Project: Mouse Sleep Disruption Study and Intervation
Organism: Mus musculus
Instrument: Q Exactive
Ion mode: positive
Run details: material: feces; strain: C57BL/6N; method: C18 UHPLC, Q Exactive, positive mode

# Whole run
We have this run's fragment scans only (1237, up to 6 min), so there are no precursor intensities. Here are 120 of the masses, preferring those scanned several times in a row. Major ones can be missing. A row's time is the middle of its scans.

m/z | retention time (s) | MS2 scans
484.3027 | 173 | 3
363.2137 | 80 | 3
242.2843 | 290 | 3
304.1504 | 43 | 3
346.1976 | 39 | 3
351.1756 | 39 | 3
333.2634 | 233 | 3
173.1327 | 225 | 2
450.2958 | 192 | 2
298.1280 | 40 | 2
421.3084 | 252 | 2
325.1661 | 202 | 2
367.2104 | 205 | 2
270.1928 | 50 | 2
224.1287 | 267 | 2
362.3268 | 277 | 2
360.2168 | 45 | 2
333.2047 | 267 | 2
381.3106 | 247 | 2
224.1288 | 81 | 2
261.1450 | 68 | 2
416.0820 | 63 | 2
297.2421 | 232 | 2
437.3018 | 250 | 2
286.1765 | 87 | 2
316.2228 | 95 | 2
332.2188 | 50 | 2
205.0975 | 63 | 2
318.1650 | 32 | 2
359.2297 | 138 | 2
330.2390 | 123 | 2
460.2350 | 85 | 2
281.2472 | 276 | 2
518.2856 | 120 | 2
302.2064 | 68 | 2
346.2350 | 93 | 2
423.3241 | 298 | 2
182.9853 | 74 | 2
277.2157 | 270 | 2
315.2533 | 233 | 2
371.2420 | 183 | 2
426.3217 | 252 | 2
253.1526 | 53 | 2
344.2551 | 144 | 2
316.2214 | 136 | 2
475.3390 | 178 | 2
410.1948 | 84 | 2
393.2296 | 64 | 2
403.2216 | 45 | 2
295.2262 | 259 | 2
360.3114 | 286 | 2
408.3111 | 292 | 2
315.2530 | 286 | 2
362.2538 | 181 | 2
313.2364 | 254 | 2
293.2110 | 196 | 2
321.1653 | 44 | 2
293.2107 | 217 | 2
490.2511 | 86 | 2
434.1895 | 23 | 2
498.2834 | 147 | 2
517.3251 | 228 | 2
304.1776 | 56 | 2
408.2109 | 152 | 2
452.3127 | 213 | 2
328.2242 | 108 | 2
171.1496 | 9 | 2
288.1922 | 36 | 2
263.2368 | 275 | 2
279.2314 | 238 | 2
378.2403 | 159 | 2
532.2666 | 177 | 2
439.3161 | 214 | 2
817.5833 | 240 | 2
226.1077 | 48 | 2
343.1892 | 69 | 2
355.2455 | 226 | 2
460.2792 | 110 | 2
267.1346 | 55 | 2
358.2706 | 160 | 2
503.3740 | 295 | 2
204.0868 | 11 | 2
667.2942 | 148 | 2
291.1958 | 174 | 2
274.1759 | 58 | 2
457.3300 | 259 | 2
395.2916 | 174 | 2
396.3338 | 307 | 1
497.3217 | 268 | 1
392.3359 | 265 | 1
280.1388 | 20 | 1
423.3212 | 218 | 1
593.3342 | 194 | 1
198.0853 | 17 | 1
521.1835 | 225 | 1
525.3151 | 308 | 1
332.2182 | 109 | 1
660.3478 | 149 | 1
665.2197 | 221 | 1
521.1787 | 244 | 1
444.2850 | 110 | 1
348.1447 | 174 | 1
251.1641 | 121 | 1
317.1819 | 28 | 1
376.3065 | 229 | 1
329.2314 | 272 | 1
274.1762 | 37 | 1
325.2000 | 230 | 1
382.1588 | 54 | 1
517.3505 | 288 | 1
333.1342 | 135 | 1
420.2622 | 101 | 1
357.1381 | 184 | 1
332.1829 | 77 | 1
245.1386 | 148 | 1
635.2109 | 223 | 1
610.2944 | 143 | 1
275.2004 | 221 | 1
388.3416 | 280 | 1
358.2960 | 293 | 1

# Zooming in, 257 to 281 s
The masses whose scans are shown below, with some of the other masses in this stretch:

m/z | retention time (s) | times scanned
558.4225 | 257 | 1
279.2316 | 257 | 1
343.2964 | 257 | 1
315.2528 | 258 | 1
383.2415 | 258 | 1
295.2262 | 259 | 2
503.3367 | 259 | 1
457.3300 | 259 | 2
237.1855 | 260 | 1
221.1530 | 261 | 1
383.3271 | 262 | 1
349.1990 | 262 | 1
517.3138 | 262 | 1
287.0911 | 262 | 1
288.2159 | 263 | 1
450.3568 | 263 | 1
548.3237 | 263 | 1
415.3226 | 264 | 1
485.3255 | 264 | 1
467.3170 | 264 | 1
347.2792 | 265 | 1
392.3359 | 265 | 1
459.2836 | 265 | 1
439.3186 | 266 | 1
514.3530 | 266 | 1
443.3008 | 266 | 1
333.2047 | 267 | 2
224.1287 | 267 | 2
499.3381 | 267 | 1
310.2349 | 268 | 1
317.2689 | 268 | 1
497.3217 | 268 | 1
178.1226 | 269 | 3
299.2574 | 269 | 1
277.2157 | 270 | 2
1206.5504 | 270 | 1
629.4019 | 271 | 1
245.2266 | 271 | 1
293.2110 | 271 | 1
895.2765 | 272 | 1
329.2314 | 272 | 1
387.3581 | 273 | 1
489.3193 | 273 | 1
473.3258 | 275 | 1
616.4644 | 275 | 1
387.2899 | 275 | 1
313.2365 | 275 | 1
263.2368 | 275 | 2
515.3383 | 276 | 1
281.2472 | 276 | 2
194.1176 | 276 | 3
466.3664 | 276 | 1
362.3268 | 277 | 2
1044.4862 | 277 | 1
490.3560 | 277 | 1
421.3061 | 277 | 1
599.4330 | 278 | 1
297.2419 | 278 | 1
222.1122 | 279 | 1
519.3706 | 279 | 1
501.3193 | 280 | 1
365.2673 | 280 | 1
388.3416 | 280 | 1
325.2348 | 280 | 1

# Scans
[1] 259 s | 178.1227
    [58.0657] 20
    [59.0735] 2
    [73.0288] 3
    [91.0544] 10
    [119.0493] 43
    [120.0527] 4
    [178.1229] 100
Ion formula C11H16NO+; adduct and structure open. Class: Benzene and substituted derivatives.
Annotated peaks: 58.0657 C3H8N+; 91.0544 C7H7+ (loss of C4H9NO); 119.0493 C8H7O+ (loss of C3H9N); 178.1229 precursor
Ranked candidates for C11H16NO [M]+: (3-formylphenyl)methyl-trimethylazanium, C[N+](C)(C)Cc1cccc(C=O)c1 0.34; (2-formylphenyl)methyl-trimethylazanium, C[N+](C)(C)Cc1ccccc1C=O 0.27; trimethyl(phenacyl)azanium, C[N+](C)(C)CC(=O)c1ccccc1 0.16; (4-formylphenyl)methyl-trimethylazanium, C[N+](C)(C)Cc1ccc(C=O)cc1 0.04; other 0.19

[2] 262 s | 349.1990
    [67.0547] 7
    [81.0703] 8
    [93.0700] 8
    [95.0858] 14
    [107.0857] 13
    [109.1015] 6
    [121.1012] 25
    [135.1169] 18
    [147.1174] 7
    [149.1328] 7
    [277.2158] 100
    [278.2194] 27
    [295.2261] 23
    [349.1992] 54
Likely formula C18H30O5 ([M+Na]+, ion C18H30NaO5+).
Annotated peaks: 67.0547 C5H7+; 81.0703 C6H9+; 93.0700 C7H9+; 95.0858 C7H11+; 107.0857 C8H11+; 109.1015 C8H13+; 121.1012 C9H13+; 135.1169 C10H15+; 147.1174 C11H15+; 149.1328 C11H17+; 349.1992 precursor

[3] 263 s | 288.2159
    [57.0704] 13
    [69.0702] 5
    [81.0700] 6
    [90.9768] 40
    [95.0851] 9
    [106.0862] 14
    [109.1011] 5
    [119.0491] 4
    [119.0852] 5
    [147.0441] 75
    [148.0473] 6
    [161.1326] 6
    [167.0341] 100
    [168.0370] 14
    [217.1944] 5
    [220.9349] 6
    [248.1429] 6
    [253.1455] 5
Tentative composition C15H30NO4+. A better scan would help confirm this.

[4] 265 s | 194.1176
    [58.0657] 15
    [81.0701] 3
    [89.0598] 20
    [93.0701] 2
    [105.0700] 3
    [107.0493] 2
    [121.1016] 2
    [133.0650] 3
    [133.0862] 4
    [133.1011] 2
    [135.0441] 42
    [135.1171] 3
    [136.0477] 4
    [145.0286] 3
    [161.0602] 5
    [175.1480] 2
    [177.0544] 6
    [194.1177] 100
Ion formula C11H16NO2+; adduct and structure open.
Annotated peaks: 58.0657 C3H8N+; 81.0701 C6H9+; 93.0701 C7H9+; 105.0700 C8H9+ (loss of C3H7NO2); 107.0493 C7H7O+ (loss of C4H9NO); 121.1016 C9H13+ (loss of C2H3NO2); 133.0650 C9H9O+ (loss of C2H7NO); 133.1011 C10H13+ (loss of CH3NO2); 135.0441 C8H7O2+ (loss of C3H9N); 135.1171 C10H15+ (loss of CHNO2); 194.1177 precursor
Ranked candidates for C11H16NO2 [M]+: (4-carboxyphenyl)methyl-trimethylazanium, C[N+](C)(C)Cc1ccc(C(=O)O)cc1 0.15; other 0.85

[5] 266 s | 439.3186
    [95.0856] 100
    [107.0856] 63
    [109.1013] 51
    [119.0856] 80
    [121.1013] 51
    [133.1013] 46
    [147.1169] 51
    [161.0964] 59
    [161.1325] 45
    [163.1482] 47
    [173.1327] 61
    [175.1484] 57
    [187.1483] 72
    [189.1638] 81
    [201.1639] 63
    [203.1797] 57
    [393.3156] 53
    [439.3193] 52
Level 3: related to the [M+H]+ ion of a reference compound, CC(=CCCC(C)C1CCC2(C)C3=CCC4C(C)(C)C(=O)CCC4(C)C3CCC12C)C(=O)O, with -CH4 (-16.0313 Da). Likely C29H42O3, observed as [M+H]+. The formula is firmer than the structure.
Annotated peaks: 95.0856 C7H11+; 107.0856 C8H11+; 109.1013 C8H13+; 119.0856 C9H11+; 121.1013 C9H13+; 133.1013 C10H13+; 147.1169 C11H15+; 161.0964 C11H13O+; 161.1325 C12H17+; 163.1482 C12H19+; 173.1327 C13H17+; 175.1484 C13H19+; 187.1483 C14H19+; 189.1638 C14H21+; 201.1639 C15H21+; 203.1797 C15H23+; 439.3193 precursor

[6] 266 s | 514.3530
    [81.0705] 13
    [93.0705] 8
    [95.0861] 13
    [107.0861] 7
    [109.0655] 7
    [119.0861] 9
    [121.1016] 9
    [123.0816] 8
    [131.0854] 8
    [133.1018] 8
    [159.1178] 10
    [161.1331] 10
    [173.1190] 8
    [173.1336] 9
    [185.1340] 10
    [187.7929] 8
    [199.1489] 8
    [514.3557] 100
Tentative composition C28H52NO5S+. A better scan would help confirm this.
Annotated peaks: 81.0705 C6H9+; 93.0705 C7H9+; 95.0861 C7H11+; 107.0861 C8H11+; 109.0655 C7H9O+; 119.0861 C9H11+; 121.1016 C9H13+; 123.0816 C8H11O+; 131.0854 C10H11+; 133.1018 C10H13+; 159.1178 C12H15+; 161.1331 C12H17+; 173.1336 C13H17+; 199.1489 C15H19+; 514.3557 precursor

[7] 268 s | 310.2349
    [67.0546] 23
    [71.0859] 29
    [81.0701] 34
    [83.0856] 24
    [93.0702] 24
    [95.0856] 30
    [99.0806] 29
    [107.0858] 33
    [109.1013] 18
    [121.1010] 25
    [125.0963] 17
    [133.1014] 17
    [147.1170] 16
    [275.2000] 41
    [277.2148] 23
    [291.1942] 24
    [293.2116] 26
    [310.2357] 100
Likely formula C16H33NO3 ([M+Na]+, ion C16H33NNaO3+). Class: Fatty Acyls. This ion alone may not settle the call.
Annotated peaks: 67.0546 C5H7+; 71.0859 C5H11+; 81.0701 C6H9+; 83.0856 C6H11+; 93.0702 C7H9+; 95.0856 C7H11+; 99.0806 C6H11O+; 107.0858 C8H11+; 109.1013 C8H13+; 121.1010 C9H13+; 125.0963 C8H13O+; 133.1014 C10H13+; 147.1170 C11H15+; 310.2357 precursor

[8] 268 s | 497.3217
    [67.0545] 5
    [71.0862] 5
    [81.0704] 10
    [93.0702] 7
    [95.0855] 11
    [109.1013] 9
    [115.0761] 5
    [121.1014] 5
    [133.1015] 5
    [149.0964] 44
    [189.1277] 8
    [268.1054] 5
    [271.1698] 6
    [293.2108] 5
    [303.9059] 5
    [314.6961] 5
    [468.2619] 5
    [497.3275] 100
Tentative composition C29H46NaO5+. A better scan would help confirm this.
Annotated peaks: 67.0545 C5H7+; 71.0862 C5H11+; 81.0704 C6H9+; 93.0702 C7H9+; 95.0855 C7H11+; 109.1013 C8H13+; 115.0761 C6H11O2+; 121.1014 C9H13+; 133.1015 C10H13+; 149.0964 C10H13O+; 189.1277 C13H17O+; 271.1698 C18H23O2+; 497.3275 precursor

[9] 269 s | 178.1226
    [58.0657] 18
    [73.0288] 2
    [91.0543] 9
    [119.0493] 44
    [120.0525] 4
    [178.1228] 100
Ion formula C11H16NO+; adduct and structure open. Class: Benzene and substituted derivatives.
Annotated peaks: 58.0657 C3H8N+; 91.0543 C7H7+ (loss of C4H9NO); 119.0493 C8H7O+ (loss of C3H9N); 178.1228 precursor
Ranked candidates for C11H16NO [M]+: (3-formylphenyl)methyl-trimethylazanium, C[N+](C)(C)Cc1cccc(C=O)c1 0.34; (2-formylphenyl)methyl-trimethylazanium, C[N+](C)(C)Cc1ccccc1C=O 0.27; trimethyl(phenacyl)azanium, C[N+](C)(C)CC(=O)c1ccccc1 0.16; (4-formylphenyl)methyl-trimethylazanium, C[N+](C)(C)Cc1ccc(C=O)cc1 0.04; other 0.19

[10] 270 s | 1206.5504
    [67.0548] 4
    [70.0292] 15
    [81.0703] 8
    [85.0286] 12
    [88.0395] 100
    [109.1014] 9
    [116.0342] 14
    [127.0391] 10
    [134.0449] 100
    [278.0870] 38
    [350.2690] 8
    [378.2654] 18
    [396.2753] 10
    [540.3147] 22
Low-mass fragments fit 116.0342 C4H6NO3+, 109.1014 C8H13+, 88.0395 C3H6NO2+, 85.0286 C4H5O2+, 81.0703 C6H9+, 70.0292 C3H4NO+.

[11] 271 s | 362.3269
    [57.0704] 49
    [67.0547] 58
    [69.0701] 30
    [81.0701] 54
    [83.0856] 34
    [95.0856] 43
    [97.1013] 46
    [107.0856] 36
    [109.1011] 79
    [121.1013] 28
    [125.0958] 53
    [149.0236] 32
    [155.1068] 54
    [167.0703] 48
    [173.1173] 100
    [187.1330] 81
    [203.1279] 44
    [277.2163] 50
Likely formula C20H40O4 ([M+NH4]+, ion C20H44NO4+). A better scan would help confirm this.
Annotated peaks: 57.0704 C4H9+; 67.0547 C5H7+; 69.0701 C5H9+; 81.0701 C6H9+; 83.0856 C6H11+; 95.0856 C7H11+; 97.1013 C7H13+; 107.0856 C8H11+; 109.1011 C8H13+; 121.1013 C9H13+; 125.0958 C8H13O+; 155.1068 C9H15O2+; 173.1173 C9H17O3+; 187.1330 C10H19O3+

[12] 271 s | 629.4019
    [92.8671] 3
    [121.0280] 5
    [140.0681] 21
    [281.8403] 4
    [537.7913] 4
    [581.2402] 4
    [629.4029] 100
Ion formula C35H58NaO8+; adduct and structure open. This ion alone may not settle the call.

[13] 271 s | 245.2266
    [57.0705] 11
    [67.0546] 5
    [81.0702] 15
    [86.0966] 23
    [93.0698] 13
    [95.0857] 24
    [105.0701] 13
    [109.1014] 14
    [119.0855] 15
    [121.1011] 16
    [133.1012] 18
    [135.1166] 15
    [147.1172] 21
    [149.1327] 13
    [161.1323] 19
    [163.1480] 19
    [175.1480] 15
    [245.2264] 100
Low-mass fragments fit 163.1480 C12H19+, 161.1323 C12H17+, 149.1327 C11H17+, 147.1172 C11H15+, 135.1166 C10H15+, 133.1012 C10H13+, 121.1011 C9H13+, 119.0855 C9H11+, 109.1014 C8H13+, 105.0701 C8H9+, 95.0857 C7H11+, 93.0698 C7H9+, 81.0702 C6H9+, 67.0546 C5H7+, 57.0705 C4H9+.

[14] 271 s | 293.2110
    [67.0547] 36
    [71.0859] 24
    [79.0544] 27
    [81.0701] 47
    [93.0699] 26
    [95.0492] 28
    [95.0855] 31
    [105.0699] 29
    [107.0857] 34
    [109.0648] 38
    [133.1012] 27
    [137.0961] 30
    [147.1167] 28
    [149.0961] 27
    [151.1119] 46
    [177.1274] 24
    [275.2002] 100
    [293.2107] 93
Ion formula C18H29O3+; adduct and structure open. Class: Fatty Acyls.
Annotated peaks: 67.0547 C5H7+; 71.0859 C5H11+; 79.0544 C6H7+; 81.0701 C6H9+; 93.0699 C7H9+; 95.0492 C6H7O+; 95.0855 C7H11+; 105.0699 C8H9+; 107.0857 C8H11+; 109.0648 C7H9O+; 133.1012 C10H13+; 137.0961 C9H13O+; 147.1167 C11H15+; 149.0961 C10H13O+; 151.1119 C10H15O+; 177.1274 C12H17O+; 275.2002 C18H27O2+ (loss of H2O); 293.2107 precursor

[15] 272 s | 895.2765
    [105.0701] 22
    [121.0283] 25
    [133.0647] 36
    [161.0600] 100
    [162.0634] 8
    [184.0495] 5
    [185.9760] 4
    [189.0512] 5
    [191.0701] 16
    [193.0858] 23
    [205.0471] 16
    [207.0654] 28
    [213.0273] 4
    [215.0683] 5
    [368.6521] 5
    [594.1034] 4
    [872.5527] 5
Likely formula C46H48O17 ([M+Na]+, ion C46H48NaO17+).
Annotated peaks: 105.0701 C8H9+; 121.0283 C7H5O2+; 133.0647 C9H9O+; 161.0600 C10H9O2+; 191.0701 C11H11O3+; 193.0858 C11H13O3+; 205.0471 C9H10NaO4+; 207.0654 C11H11O4+; 215.0683 C11H12NaO3+

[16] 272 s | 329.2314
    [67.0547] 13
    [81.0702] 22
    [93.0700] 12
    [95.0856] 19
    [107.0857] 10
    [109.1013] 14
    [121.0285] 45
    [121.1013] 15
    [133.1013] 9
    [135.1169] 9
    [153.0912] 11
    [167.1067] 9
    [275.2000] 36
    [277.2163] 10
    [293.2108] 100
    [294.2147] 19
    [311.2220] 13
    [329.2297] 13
Likely formula C18H32O5 ([M+H]+, ion C18H33O5+). Class: Fatty Acyls.
Annotated peaks: 67.0547 C5H7+; 81.0702 C6H9+; 93.0700 C7H9+; 95.0856 C7H11+; 107.0857 C8H11+; 109.1013 C8H13+; 121.0285 C7H5O2+; 121.1013 C9H13+; 133.1013 C10H13+; 135.1169 C10H15+; 153.0912 C9H13O2+; 167.1067 C10H15O2+; 275.2000 C18H27O2+ (loss of 3 H2O); 293.2108 C18H29O3+ (loss of 2 H2O); 311.2220 C18H31O4+ (loss of H2O); 329.2297 precursor

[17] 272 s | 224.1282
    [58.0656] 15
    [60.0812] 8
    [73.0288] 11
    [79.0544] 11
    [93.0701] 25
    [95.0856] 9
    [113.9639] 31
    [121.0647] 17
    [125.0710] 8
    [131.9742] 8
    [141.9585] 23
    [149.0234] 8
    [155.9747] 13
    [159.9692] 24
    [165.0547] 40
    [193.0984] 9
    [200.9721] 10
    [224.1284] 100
Tentative composition C12H18NO3+.
Annotated peaks: 58.0656 C3H8N+; 60.0812 C3H10N+; 73.0288 C3H5O2+; 79.0544 C6H7+; 93.0701 C7H9+; 95.0856 C7H11+; 121.0647 C8H9O+; 165.0547 C9H9O3+ (loss of C3H9N); 224.1284 precursor

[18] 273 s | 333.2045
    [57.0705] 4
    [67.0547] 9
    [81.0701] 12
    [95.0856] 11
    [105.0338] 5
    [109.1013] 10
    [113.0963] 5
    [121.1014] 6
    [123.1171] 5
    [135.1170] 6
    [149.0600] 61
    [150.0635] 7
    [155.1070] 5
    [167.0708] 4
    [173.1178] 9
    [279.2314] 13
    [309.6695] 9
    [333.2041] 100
Tentative composition C18H30NaO4+.
Annotated peaks: 57.0705 C4H9+; 67.0547 C5H7+; 81.0701 C6H9+; 95.0856 C7H11+; 105.0338 C7H5O+; 109.1013 C8H13+; 113.0963 C7H13O+; 121.1014 C9H13+; 123.1171 C9H15+; 135.1170 C10H15+; 149.0600 C9H9O2+; 155.1070 C9H15O2+; 167.0708 C9H11O3+; 173.1178 C9H17O3+; 333.2041 precursor

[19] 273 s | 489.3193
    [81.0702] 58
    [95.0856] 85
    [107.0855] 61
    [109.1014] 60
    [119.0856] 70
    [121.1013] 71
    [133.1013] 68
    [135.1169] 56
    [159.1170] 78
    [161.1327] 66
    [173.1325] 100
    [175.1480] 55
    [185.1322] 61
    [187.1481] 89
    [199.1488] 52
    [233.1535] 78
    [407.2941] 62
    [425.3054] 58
Losses from the precursor: CH2O2 + H2O to 425.3054. Low-mass fragments fit 173.1325 C13H17+, 161.1327 C12H17+, 159.1170 C12H15+, 135.1169 C10H15+, 133.1013 C10H13+, 121.1013 C9H13+, 119.0856 C9H11+, 109.1014 C8H13+, 107.0855 C8H11+, 95.0856 C7H11+, 81.0702 C6H9+.

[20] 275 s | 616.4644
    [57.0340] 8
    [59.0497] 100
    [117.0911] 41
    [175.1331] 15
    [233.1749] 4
[M+NH4]+ of C30H62O11, probably PPG (10), CC(O)COC(C)COC(C)COC(C)COC(C)COC(C)COC(C)COC(C)COC(C)COC(C)CO. Class: Organooxygen compounds.
Annotated peaks: 57.0340 C3H5O+; 59.0497 C3H7O+; 117.0911 C6H13O2+; 175.1331 C9H19O3+; 233.1749 C12H25O4+
Ranked candidates for C30H62O11 [M+NH4]+: PPG (10), CC(O)COC(C)COC(C)COC(C)COC(C)COC(C)COC(C)COC(C)COC(C)COC(C)CO 0.81; CC(O)COC(C)COC(C)COC(C)COC(C)COCC(C)OCC(C)OCC(C)OCC(C)OCC(C)O 0.06; other 0.13

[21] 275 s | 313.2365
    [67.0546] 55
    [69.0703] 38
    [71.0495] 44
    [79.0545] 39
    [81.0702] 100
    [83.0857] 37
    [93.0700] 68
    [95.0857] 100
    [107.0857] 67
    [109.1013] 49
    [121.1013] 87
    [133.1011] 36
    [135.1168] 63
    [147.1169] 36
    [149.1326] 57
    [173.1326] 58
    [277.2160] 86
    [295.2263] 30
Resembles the [M+H]+ spectrum of FA 18:2;O (m/z 297.2424); the precursor differs by +O. So [M+H]+ of C18H32O4. Suggests an extra oxygen (hydroxylated or oxidized form). The link is tentative.
Annotated peaks: 67.0546 C5H7+; 69.0703 C5H9+; 71.0495 C4H7O+; 79.0545 C6H7+; 81.0702 C6H9+; 83.0857 C6H11+; 93.0700 C7H9+; 95.0857 C7H11+; 107.0857 C8H11+; 109.1013 C8H13+; 121.1013 C9H13+; 133.1011 C10H13+; 135.1168 C10H15+; 147.1169 C11H15+; 149.1326 C11H17+; 277.2160 C18H29O2+ (loss of 2 H2O); 295.2263 C18H31O3+ (loss of H2O)

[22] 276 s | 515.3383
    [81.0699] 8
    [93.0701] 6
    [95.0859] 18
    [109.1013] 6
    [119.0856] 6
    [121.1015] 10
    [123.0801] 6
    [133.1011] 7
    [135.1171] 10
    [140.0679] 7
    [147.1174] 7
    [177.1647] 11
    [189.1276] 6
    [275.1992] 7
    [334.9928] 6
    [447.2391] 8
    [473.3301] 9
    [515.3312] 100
Losses from the precursor: C2H2O to 473.3301. Low-mass fragments fit 147.1174 C11H15+, 135.1171 C10H15+, 133.1011 C10H13+, 121.1015 C9H13+, 119.0856 C9H11+, 109.1013 C8H13+, 95.0859 C7H11+, 93.0701 C7H9+, 81.0699 C6H9+.

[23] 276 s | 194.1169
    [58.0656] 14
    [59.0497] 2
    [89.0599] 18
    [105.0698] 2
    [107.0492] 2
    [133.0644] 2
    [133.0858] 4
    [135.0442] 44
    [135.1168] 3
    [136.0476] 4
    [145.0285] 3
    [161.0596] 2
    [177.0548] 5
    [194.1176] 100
Ion formula C11H16NO2+; adduct and structure open.
Annotated peaks: 58.0656 C3H8N+; 59.0497 C3H7O+; 105.0698 C8H9+ (loss of C3H7NO2); 107.0492 C7H7O+ (loss of C4H9NO); 133.0644 C9H9O+ (loss of C2H7NO); 135.0442 C8H7O2+ (loss of C3H9N); 135.1168 C10H15+ (loss of CHNO2); 194.1176 precursor
Ranked candidates for C11H16NO2 [M]+: (4-carboxyphenyl)methyl-trimethylazanium, C[N+](C)(C)Cc1ccc(C(=O)O)cc1 0.15; other 0.85

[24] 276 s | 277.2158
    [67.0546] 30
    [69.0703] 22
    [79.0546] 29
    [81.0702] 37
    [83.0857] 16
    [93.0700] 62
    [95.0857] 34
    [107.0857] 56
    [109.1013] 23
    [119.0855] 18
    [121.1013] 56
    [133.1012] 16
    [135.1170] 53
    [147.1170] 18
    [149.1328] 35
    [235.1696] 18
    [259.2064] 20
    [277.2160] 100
Ion formula C18H29O2+; adduct and structure open. Class: Fatty Acyls.
Annotated peaks: 67.0546 C5H7+; 69.0703 C5H9+; 79.0546 C6H7+; 81.0702 C6H9+; 83.0857 C6H11+; 93.0700 C7H9+; 95.0857 C7H11+; 107.0857 C8H11+; 109.1013 C8H13+; 119.0855 C9H11+; 121.1013 C9H13+; 133.1012 C10H13+; 135.1170 C10H15+; 147.1170 C11H15+; 149.1328 C11H17+; 235.1696 C15H23O2+ (loss of C3H6); 259.2064 C18H27O+ (loss of H2O); 277.2160 precursor

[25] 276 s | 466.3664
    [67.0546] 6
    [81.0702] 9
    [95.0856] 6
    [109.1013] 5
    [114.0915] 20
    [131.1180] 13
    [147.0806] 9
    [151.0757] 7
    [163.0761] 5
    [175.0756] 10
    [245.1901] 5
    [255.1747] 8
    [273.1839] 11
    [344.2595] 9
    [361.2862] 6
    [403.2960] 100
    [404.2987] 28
Low-mass fragments fit 95.0856 C7H11+, 81.0702 C6H9+, 67.0546 C5H7+.

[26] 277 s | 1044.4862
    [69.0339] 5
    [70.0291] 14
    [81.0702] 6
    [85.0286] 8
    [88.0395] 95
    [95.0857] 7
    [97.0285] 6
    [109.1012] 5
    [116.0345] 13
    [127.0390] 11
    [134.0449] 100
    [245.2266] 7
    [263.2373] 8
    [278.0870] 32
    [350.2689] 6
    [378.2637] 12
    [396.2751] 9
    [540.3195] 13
Low-mass fragments fit 116.0345 C4H6NO3+, 95.0857 C7H11+, 88.0395 C3H6NO2+, 85.0286 C4H5O2+, 81.0702 C6H9+, 70.0291 C3H4NO+.

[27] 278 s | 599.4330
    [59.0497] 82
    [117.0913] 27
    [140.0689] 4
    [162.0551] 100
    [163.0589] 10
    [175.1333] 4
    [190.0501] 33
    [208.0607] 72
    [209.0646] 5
Tentative composition C30H63O11+. Some main peaks are unassigned, so the spectrum may be mixed.

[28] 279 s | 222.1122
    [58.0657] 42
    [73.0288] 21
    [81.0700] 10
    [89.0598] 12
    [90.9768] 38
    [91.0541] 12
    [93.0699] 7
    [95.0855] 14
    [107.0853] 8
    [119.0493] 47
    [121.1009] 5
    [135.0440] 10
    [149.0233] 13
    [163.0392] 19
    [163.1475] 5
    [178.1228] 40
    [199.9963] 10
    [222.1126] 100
Tentative composition C12H16NO3+.
Annotated peaks: 58.0657 C3H8N+; 73.0288 C3H5O2+; 81.0700 C6H9+; 91.0541 C7H7+; 93.0699 C7H9+; 95.0855 C7H11+; 107.0853 C8H11+; 119.0493 C8H7O+; 121.1009 C9H13+; 135.0440 C8H7O2+ (loss of C4H9NO); 149.0233 C8H5O3+ (loss of C4H11N); 163.0392 C9H7O3+ (loss of C3H9N); 178.1228 C11H16NO+ (loss of CO2); 222.1126 precursor

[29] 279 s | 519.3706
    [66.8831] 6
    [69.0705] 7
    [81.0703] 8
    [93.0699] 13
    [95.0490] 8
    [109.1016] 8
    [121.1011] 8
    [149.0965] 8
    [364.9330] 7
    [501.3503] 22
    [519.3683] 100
Tentative composition C31H51O6+. A better scan would help confirm this.
Annotated peaks: 69.0705 C5H9+; 81.0703 C6H9+; 93.0699 C7H9+; 95.0490 C6H7O+; 109.1016 C8H13+; 121.1011 C9H13+; 149.0965 C10H13O+; 519.3683 precursor

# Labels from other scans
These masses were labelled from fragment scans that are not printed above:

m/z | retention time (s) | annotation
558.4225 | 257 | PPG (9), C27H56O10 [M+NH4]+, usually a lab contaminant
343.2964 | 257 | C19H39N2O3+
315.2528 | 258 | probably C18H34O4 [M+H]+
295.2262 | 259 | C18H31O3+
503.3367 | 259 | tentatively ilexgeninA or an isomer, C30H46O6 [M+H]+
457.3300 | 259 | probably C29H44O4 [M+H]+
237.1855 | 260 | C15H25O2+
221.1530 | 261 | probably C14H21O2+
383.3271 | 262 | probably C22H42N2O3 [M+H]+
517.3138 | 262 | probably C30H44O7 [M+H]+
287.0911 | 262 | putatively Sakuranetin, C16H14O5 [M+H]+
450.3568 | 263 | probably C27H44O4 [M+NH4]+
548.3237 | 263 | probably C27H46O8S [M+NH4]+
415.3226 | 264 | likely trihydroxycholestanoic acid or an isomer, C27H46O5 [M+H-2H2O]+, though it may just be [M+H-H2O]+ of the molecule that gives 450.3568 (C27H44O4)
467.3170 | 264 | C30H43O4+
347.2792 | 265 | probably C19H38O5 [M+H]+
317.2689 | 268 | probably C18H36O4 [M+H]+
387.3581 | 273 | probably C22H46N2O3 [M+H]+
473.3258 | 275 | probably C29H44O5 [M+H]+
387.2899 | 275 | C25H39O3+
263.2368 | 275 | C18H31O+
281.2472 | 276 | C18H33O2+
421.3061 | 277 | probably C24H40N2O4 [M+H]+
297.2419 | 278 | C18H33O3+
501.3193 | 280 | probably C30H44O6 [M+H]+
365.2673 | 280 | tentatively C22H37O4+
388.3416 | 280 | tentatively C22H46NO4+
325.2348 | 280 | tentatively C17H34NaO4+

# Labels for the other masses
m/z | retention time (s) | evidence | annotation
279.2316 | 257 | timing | probably [M+H-2H2O]+ of the molecule that gives 315.2528 (C18H34O4)
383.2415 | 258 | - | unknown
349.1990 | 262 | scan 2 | probably C18H30O5 [M+Na]+
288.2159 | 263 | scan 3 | tentatively C15H30NO4+
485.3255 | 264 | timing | probably [M+H-H2O]+ of the molecule that gives 503.3367 (tentatively ilexgeninA or an isomer)
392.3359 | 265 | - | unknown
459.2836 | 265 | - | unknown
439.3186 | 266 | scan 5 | probably C29H42O3 [M+H]+
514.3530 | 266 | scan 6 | tentatively C28H52NO5S+
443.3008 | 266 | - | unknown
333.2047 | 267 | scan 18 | tentatively C18H30NaO4+
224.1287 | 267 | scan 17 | tentatively C12H18NO3+
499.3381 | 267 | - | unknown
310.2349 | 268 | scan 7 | probably C16H33NO3 [M+Na]+
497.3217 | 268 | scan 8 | tentatively C29H46NaO5+
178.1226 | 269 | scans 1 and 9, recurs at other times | C11H16NO+ (perhaps background, or a peak's tail)
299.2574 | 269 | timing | probably [M+H-H2O]+ of the molecule that gives 317.2689 (C18H36O4)
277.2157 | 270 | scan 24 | C18H29O2+
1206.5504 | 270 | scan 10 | unknown
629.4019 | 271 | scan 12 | probably C35H58NaO8+
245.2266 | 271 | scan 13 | unknown
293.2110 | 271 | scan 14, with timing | probably [M+H-2H2O]+ of the molecule that gives 329.2314 (C18H32O5)
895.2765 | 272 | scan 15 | probably C46H48O17 [M+Na]+
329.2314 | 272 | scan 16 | probably C18H32O5 [M+H]+
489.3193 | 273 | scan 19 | unknown
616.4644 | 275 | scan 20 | likely PPG (10), C30H62O11 [M+NH4]+, usually a lab contaminant
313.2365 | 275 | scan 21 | probably C18H32O4 [M+H]+
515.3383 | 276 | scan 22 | unknown
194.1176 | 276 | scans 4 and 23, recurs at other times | C11H16NO2+ (perhaps background, or a peak's tail)
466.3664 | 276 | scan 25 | unknown
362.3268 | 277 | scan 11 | probably C20H40O4 [M+NH4]+
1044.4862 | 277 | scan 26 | unknown
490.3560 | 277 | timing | probably [M+NH4]+ of the molecule that gives 473.3258 (C29H44O5)
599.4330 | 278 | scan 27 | tentatively C30H63O11+ (the spectrum may be mixed)
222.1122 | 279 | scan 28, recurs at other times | tentatively C12H16NO3+ (perhaps background, or a peak's tail)
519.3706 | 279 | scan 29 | tentatively C31H51O6+

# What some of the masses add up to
- At 258 s, 2 masses probably come from one molecule, C18H34O4: 315.2528 [M+H]+ and 279.2316 [M+H-2H2O]+.
- At 259 s, 2 masses probably come from one molecule, tentatively ilexgeninA or an isomer (C30H46O6): 503.3367 [M+H]+ and 485.3255 [M+H-H2O]+.
- At 268 s, 2 masses probably come from one molecule, C18H36O4: 317.2689 [M+H]+ and 299.2574 [M+H-H2O]+.
- At 272 s, 2 masses probably come from one molecule, C18H32O5: 329.2314 [M+H]+ and 293.2110 [M+H-2H2O]+.
- At 275 s, 2 masses probably come from one molecule, C29H44O5: 473.3258 [M+H]+ and 490.3560 [M+NH4]+.